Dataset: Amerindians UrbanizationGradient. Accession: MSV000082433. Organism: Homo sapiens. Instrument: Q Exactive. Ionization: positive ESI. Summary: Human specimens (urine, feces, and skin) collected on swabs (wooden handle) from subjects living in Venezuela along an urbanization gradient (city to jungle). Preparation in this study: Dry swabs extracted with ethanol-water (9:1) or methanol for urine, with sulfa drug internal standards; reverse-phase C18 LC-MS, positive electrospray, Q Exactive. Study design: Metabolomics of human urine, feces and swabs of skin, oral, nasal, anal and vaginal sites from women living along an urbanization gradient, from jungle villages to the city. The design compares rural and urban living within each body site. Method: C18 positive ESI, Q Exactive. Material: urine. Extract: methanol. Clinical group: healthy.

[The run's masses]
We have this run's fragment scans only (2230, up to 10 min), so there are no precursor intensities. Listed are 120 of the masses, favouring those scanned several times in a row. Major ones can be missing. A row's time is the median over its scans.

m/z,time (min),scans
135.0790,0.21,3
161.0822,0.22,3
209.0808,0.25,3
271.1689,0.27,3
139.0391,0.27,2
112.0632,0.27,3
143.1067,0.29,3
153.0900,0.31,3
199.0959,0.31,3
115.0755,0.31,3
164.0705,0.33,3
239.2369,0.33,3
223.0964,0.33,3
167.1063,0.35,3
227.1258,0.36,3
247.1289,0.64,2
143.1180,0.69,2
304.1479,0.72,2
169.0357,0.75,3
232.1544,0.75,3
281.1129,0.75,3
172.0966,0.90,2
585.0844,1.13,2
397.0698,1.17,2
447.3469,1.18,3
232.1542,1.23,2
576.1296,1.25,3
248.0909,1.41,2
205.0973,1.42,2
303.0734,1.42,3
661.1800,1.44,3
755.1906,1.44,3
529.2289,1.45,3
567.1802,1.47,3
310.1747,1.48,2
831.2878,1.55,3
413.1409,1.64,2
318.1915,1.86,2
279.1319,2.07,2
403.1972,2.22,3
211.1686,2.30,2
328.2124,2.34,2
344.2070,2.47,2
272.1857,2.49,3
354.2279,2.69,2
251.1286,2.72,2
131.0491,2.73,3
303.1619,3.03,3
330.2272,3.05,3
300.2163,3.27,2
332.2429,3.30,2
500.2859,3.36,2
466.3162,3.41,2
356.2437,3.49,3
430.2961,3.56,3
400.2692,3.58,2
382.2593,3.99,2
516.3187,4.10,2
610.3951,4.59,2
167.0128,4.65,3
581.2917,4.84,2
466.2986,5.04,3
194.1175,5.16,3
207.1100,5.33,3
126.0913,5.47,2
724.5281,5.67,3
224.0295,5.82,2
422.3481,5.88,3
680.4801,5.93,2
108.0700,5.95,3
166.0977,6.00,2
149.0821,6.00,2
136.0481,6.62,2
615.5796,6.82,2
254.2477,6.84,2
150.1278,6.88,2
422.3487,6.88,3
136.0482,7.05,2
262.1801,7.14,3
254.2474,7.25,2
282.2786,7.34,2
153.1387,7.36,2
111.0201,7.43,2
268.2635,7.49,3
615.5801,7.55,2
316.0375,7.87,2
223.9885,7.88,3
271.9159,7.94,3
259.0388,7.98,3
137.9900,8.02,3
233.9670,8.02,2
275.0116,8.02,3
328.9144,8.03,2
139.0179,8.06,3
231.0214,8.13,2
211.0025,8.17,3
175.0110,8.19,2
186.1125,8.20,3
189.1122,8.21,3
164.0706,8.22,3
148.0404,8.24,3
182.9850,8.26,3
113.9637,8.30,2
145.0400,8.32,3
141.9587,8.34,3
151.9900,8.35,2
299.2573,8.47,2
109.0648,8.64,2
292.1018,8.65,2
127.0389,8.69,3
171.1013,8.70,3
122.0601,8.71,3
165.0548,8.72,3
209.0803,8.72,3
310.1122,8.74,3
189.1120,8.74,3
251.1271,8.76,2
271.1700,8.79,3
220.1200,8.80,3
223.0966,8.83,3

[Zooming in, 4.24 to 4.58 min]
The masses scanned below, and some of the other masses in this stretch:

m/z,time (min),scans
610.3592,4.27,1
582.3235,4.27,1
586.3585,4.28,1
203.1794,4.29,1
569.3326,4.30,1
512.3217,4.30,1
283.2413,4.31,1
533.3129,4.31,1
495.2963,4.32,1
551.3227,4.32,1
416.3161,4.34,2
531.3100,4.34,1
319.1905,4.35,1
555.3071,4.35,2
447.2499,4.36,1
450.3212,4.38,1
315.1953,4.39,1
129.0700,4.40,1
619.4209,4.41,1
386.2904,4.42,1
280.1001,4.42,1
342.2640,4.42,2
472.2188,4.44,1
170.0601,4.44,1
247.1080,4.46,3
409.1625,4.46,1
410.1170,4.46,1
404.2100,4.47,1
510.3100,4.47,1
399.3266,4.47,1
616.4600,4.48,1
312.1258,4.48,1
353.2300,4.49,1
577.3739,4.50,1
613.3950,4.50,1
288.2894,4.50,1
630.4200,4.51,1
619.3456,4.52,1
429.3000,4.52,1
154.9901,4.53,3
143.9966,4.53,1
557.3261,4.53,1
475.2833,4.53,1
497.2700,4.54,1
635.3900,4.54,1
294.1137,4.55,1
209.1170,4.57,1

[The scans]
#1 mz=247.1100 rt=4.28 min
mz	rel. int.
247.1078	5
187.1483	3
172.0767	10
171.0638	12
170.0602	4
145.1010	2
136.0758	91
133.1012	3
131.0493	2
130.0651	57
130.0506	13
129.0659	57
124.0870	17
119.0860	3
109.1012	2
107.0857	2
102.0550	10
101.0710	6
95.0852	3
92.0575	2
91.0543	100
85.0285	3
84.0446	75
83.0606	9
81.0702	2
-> Peaks explained: 136.0758 C8H10NO+, 91.0543 C7H7+. The ion is C13H15N2O3+. Confidence 0.92. Likely class: Carboxylic acids and derivatives.

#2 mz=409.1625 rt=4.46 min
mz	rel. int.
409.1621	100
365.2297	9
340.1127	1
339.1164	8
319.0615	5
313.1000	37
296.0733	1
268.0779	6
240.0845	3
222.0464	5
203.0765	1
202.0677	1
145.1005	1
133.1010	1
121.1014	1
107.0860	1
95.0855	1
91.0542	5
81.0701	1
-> The ion is C22H26NaO6+. Another ion of the same compound would help confirm this.

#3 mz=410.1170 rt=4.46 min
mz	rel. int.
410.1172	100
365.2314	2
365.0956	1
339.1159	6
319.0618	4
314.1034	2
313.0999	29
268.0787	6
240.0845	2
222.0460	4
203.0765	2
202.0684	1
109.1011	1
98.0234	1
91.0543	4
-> Low-mass fragments fit 91.0543 C7H7+. Tentative formulas, best first: C21H20N3O4S+, score 0.62. Top candidate: [M+H]+ of C21H19N3O4S. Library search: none.

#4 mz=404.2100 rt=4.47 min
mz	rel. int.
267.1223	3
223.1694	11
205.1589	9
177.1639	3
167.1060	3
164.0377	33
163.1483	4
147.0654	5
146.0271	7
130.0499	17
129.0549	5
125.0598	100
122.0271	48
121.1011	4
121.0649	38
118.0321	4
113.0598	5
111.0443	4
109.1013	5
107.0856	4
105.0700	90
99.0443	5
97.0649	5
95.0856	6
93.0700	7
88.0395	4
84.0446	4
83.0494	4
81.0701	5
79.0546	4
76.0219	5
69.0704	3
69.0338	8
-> Likely formula C19H33NO6S ([M+H]+, ion C19H34NO6S+). Confidence 0.90. Likely class: Carboxylic acids and derivatives. This scan alone may not settle the call.

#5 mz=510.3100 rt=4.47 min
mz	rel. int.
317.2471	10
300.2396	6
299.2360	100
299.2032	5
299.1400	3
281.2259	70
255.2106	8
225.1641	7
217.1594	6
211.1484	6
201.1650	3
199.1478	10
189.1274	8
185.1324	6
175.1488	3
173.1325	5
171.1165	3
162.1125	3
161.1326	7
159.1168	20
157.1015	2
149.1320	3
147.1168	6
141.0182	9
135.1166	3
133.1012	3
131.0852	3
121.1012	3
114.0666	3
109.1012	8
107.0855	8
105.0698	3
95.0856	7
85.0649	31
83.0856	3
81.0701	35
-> Low-mass fragments fit 159.1168 C12H15+, 109.1012 C8H13+, 107.0855 C8H11+, 85.0649 C5H9O+, 81.0701 C6H9+. Tentative formulas, best first: C24H48NO8S+, score 0.18. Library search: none.

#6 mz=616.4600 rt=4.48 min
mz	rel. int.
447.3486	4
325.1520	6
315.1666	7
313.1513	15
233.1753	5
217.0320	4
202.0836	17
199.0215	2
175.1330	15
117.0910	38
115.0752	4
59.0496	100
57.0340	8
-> Assigned product ions: 117.0910 C6H13O2+, 59.0496 C3H7O+. Tentatively PPG (10), CC(O)COC(C)COC(C)COC(C)COC(C)COC(C)COC(C)COC(C)COC(C)COC(C)CO (C30H62O11, [M+NH4]+). Confidence 0.65. Likely class: Organooxygen compounds.
Ranked candidates for C30H62O11 [M+NH4]+: PPG (10), CC(O)COC(C)COC(C)COC(C)COC(C)COC(C)COC(C)COC(C)COC(C)COC(C)CO: 0.65; CC(O)COC(C)COC(C)COC(C)COC(C)COCC(C)OCC(C)OCC(C)OCC(C)OCC(C)O: 0.09; other: 0.26

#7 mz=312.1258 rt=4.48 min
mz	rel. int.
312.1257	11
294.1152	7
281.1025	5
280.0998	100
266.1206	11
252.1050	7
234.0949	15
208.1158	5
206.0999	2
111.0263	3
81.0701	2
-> Neutral losses: CH4O to 280.0998, CH2O2 to 266.1206. Likely formula C15H21NO4S ([M+H]+, ion C15H22NO4S+). Confidence 0.75.

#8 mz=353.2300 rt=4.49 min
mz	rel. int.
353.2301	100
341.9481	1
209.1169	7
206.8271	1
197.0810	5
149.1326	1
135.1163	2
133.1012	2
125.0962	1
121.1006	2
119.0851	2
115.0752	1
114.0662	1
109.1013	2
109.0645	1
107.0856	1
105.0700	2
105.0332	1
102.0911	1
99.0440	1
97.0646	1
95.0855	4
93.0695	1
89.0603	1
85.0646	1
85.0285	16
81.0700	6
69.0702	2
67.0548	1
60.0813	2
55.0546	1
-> Tentative composition C20H33O5+. This scan alone may not settle the call. Confidence 0.81.

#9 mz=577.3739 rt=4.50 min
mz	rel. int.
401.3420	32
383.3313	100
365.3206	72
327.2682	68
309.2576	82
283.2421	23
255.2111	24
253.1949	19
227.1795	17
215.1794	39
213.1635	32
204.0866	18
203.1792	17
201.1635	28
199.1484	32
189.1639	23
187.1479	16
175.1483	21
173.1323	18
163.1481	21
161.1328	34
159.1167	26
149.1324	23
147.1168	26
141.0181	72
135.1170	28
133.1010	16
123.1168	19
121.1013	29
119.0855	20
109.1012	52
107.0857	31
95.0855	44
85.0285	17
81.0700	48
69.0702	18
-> Neutral losses: C6H8O6 to 401.3420. Tentative composition C33H53O8+. Confidence 0.74. Likely class: Steroids and steroid derivatives.

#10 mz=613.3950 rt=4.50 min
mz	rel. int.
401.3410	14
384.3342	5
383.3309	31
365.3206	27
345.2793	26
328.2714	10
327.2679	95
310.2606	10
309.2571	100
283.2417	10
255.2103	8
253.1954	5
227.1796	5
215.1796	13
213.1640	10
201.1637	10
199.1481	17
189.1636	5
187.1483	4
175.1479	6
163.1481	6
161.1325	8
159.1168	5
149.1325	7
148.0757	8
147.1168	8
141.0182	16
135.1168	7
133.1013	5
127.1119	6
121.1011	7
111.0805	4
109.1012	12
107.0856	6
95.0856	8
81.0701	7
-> Likely formula C33H56O10 ([M+H]+, ion C33H57O10+). Confidence 0.81.

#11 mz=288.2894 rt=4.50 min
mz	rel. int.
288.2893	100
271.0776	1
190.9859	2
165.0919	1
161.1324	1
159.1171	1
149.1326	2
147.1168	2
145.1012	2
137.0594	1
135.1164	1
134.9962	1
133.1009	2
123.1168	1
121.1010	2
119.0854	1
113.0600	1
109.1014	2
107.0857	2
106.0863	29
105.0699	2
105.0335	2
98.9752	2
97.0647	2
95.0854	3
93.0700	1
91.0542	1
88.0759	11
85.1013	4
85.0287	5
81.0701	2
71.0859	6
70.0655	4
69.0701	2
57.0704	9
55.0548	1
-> The ion is C17H38NO2+. Confidence 1.00.

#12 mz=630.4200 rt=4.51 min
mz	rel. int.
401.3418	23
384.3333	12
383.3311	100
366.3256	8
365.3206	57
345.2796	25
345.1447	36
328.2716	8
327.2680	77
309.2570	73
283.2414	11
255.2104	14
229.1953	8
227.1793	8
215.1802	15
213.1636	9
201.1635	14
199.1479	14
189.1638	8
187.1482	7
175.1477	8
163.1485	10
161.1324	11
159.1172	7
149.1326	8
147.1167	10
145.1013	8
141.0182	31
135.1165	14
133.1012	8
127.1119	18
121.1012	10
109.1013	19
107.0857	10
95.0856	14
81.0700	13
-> Comes out with scan 10, and the two masses fit one molecule, C33H56O10, as [M+H]+ there and [M+NH4]+ here. So this ion is probably C33H60NO10+.

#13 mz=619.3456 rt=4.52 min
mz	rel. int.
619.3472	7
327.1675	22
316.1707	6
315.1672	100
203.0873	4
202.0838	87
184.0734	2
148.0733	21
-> Likely Stercobilinogen, CCC1C(=O)NC(Cc2[nH]c(Cc3[nH]c(CC4NC(=O)C(C)C4CC)c(C)c3CCC(=O)O)c(CCC(=O)O)c2C)C1C (C33H48N4O6, [M+Na]+). Confidence 0.77.
Ranked candidates for C33H48N4O6 [M+Na]+: Stercobilinogen, CCC1C(=O)NC(Cc2[nH]c(Cc3[nH]c(CC4NC(=O)C(C)C4CC)c(C)c3CCC(=O)O)c(CCC(=O)O)c2C)C1C: 0.77; other: 0.23

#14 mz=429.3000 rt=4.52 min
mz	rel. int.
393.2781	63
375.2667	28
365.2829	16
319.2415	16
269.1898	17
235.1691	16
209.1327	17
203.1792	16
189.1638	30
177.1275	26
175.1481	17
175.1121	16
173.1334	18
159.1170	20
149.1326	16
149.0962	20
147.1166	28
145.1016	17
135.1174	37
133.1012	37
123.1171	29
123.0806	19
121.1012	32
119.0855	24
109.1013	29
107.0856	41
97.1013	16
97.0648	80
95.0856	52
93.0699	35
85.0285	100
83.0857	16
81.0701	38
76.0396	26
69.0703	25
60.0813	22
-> The ion is C27H41O4+. Confidence 1.00. Likely class: Steroids and steroid derivatives.

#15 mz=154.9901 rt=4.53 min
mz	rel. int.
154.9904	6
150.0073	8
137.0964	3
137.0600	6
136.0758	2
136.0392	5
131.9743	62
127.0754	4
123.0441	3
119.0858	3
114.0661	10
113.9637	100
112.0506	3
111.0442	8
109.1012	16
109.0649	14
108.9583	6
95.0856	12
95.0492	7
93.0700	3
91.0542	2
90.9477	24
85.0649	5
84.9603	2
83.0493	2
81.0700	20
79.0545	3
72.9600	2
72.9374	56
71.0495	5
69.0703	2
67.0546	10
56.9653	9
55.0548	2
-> Reads as inorganic or metal-containing ion. Confidence 0.80.

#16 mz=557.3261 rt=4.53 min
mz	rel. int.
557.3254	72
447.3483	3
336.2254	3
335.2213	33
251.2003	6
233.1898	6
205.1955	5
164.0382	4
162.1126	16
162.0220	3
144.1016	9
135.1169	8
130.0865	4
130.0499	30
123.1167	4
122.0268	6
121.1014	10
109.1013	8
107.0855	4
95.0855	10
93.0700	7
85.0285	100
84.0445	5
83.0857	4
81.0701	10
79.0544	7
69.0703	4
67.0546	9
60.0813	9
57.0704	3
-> Low-mass fragments fit 162.1126 C7H16NO3+, 130.0499 C5H8NO3+, 95.0855 C7H11+, 85.0285 C4H5O2+, 81.0701 C6H9+. Tentative formulas, best first: C28H49N2O7S+, score 0.11. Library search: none.

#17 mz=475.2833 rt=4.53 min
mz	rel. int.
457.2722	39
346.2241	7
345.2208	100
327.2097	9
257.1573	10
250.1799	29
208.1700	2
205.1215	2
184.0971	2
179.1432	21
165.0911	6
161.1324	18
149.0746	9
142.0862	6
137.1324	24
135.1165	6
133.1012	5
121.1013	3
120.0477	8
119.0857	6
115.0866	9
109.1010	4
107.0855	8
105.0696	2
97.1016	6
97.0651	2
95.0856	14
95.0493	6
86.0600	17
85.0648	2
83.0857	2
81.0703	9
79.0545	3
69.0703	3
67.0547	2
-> Neutral losses: H2O to 457.2722. Likely formula C23H42N2O6S ([M+H]+, ion C23H43N2O6S+). This scan alone may not settle the call. Confidence 0.79.

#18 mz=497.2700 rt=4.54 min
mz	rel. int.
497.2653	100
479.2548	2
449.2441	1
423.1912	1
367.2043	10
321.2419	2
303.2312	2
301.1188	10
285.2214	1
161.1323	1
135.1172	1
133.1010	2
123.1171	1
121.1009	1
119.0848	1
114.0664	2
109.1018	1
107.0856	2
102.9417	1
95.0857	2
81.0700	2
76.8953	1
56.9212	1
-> Low-mass fragments fit 133.1010 C10H13+, 121.1009 C9H13+, 107.0856 C8H11+, 95.0857 C7H11+, 81.0700 C6H9+. No confident formula. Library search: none.

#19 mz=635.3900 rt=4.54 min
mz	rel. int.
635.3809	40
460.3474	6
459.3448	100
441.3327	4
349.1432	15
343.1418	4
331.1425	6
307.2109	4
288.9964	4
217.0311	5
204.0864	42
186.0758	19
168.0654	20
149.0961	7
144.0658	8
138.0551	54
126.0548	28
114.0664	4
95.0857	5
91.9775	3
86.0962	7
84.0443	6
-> Fragment formulas: 204.0864 C8H14NO5+, 138.0551 C7H8NO2+. Tentative composition C34H55N2O9+. Confidence 0.75.

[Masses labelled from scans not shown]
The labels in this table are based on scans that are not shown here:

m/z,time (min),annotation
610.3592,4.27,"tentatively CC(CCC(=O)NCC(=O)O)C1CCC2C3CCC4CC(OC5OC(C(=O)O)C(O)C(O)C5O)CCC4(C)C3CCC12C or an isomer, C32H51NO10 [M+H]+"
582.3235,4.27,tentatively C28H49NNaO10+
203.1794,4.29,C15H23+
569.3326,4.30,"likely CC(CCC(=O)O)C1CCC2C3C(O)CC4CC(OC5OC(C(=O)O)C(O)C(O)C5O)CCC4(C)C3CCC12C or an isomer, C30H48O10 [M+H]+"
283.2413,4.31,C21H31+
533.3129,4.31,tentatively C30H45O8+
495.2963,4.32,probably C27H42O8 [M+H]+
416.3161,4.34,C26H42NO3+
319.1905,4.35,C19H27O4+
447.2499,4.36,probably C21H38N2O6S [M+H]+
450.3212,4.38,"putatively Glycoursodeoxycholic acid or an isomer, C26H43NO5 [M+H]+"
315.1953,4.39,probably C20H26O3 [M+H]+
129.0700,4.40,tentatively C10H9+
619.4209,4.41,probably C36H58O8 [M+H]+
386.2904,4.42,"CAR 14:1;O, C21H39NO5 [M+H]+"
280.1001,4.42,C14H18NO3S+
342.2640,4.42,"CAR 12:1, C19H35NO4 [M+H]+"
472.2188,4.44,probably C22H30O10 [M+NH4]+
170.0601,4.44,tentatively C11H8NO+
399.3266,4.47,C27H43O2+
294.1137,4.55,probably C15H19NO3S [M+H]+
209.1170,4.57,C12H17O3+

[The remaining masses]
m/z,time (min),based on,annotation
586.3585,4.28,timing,probably [M+NH4]+ of the molecule that gives 569.3326 (C30H48O10)
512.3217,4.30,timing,probably [M+NH4]+ of the molecule that gives 495.2963 (C27H42O8)
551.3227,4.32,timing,probably [M+H-H2O]+ of the molecule that gives 569.3326 (C30H48O10)
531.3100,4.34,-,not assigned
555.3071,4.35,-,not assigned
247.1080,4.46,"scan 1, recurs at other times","C13H15N2O3+ (perhaps background, or a peak's tail)"
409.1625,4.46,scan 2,probably C22H26NaO6+
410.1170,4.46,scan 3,not assigned
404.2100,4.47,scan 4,probably C19H33NO6S [M+H]+
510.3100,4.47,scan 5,not assigned
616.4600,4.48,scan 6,"tentatively PPG (10), C30H62O11 [M+NH4]+, usually a lab contaminant"
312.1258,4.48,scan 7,probably C15H21NO4S [M+H]+
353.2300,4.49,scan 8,tentatively C20H33O5+
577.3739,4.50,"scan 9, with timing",probably [M+H-2H2O]+ of the molecule that gives 613.3950 (C33H56O10)
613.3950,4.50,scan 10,probably C33H56O10 [M+H]+
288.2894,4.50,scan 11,C17H38NO2+
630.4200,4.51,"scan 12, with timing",probably [M+NH4]+ of the molecule that gives 613.3950 (C33H56O10)
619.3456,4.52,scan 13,"likely Stercobilinogen, C33H48N4O6 [M+Na]+"
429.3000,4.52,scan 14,C27H41O4+
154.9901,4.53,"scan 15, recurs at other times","probably an inorganic or metal-containing ion (perhaps background, or a peak's tail)"
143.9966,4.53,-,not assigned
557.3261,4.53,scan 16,not assigned
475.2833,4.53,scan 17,probably C23H42N2O6S [M+H]+
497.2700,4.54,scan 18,not assigned
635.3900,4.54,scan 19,tentatively C34H55N2O9+

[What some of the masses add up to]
- At 4.30 min, 3 masses probably come from one molecule, likely CC(CCC(=O)O)C1CCC2C3C(O)CC4CC(OC5OC(C(=O)O)C(O)C(O)C5O)CCC4(C)C3CCC12C or an isomer (C30H48O10): 569.3326 [M+H]+, 586.3585 [M+NH4]+ and 551.3227 [M+H-H2O]+.
- At 4.32 min, 2 masses probably come from one molecule, C27H42O8: 495.2963 [M+H]+ and 512.3217 [M+NH4]+.
- At 4.50 min, 3 masses probably come from one molecule, C33H56O10: 613.3950 [M+H]+, 630.4200 [M+NH4]+ and 577.3739 [M+H-2H2O]+.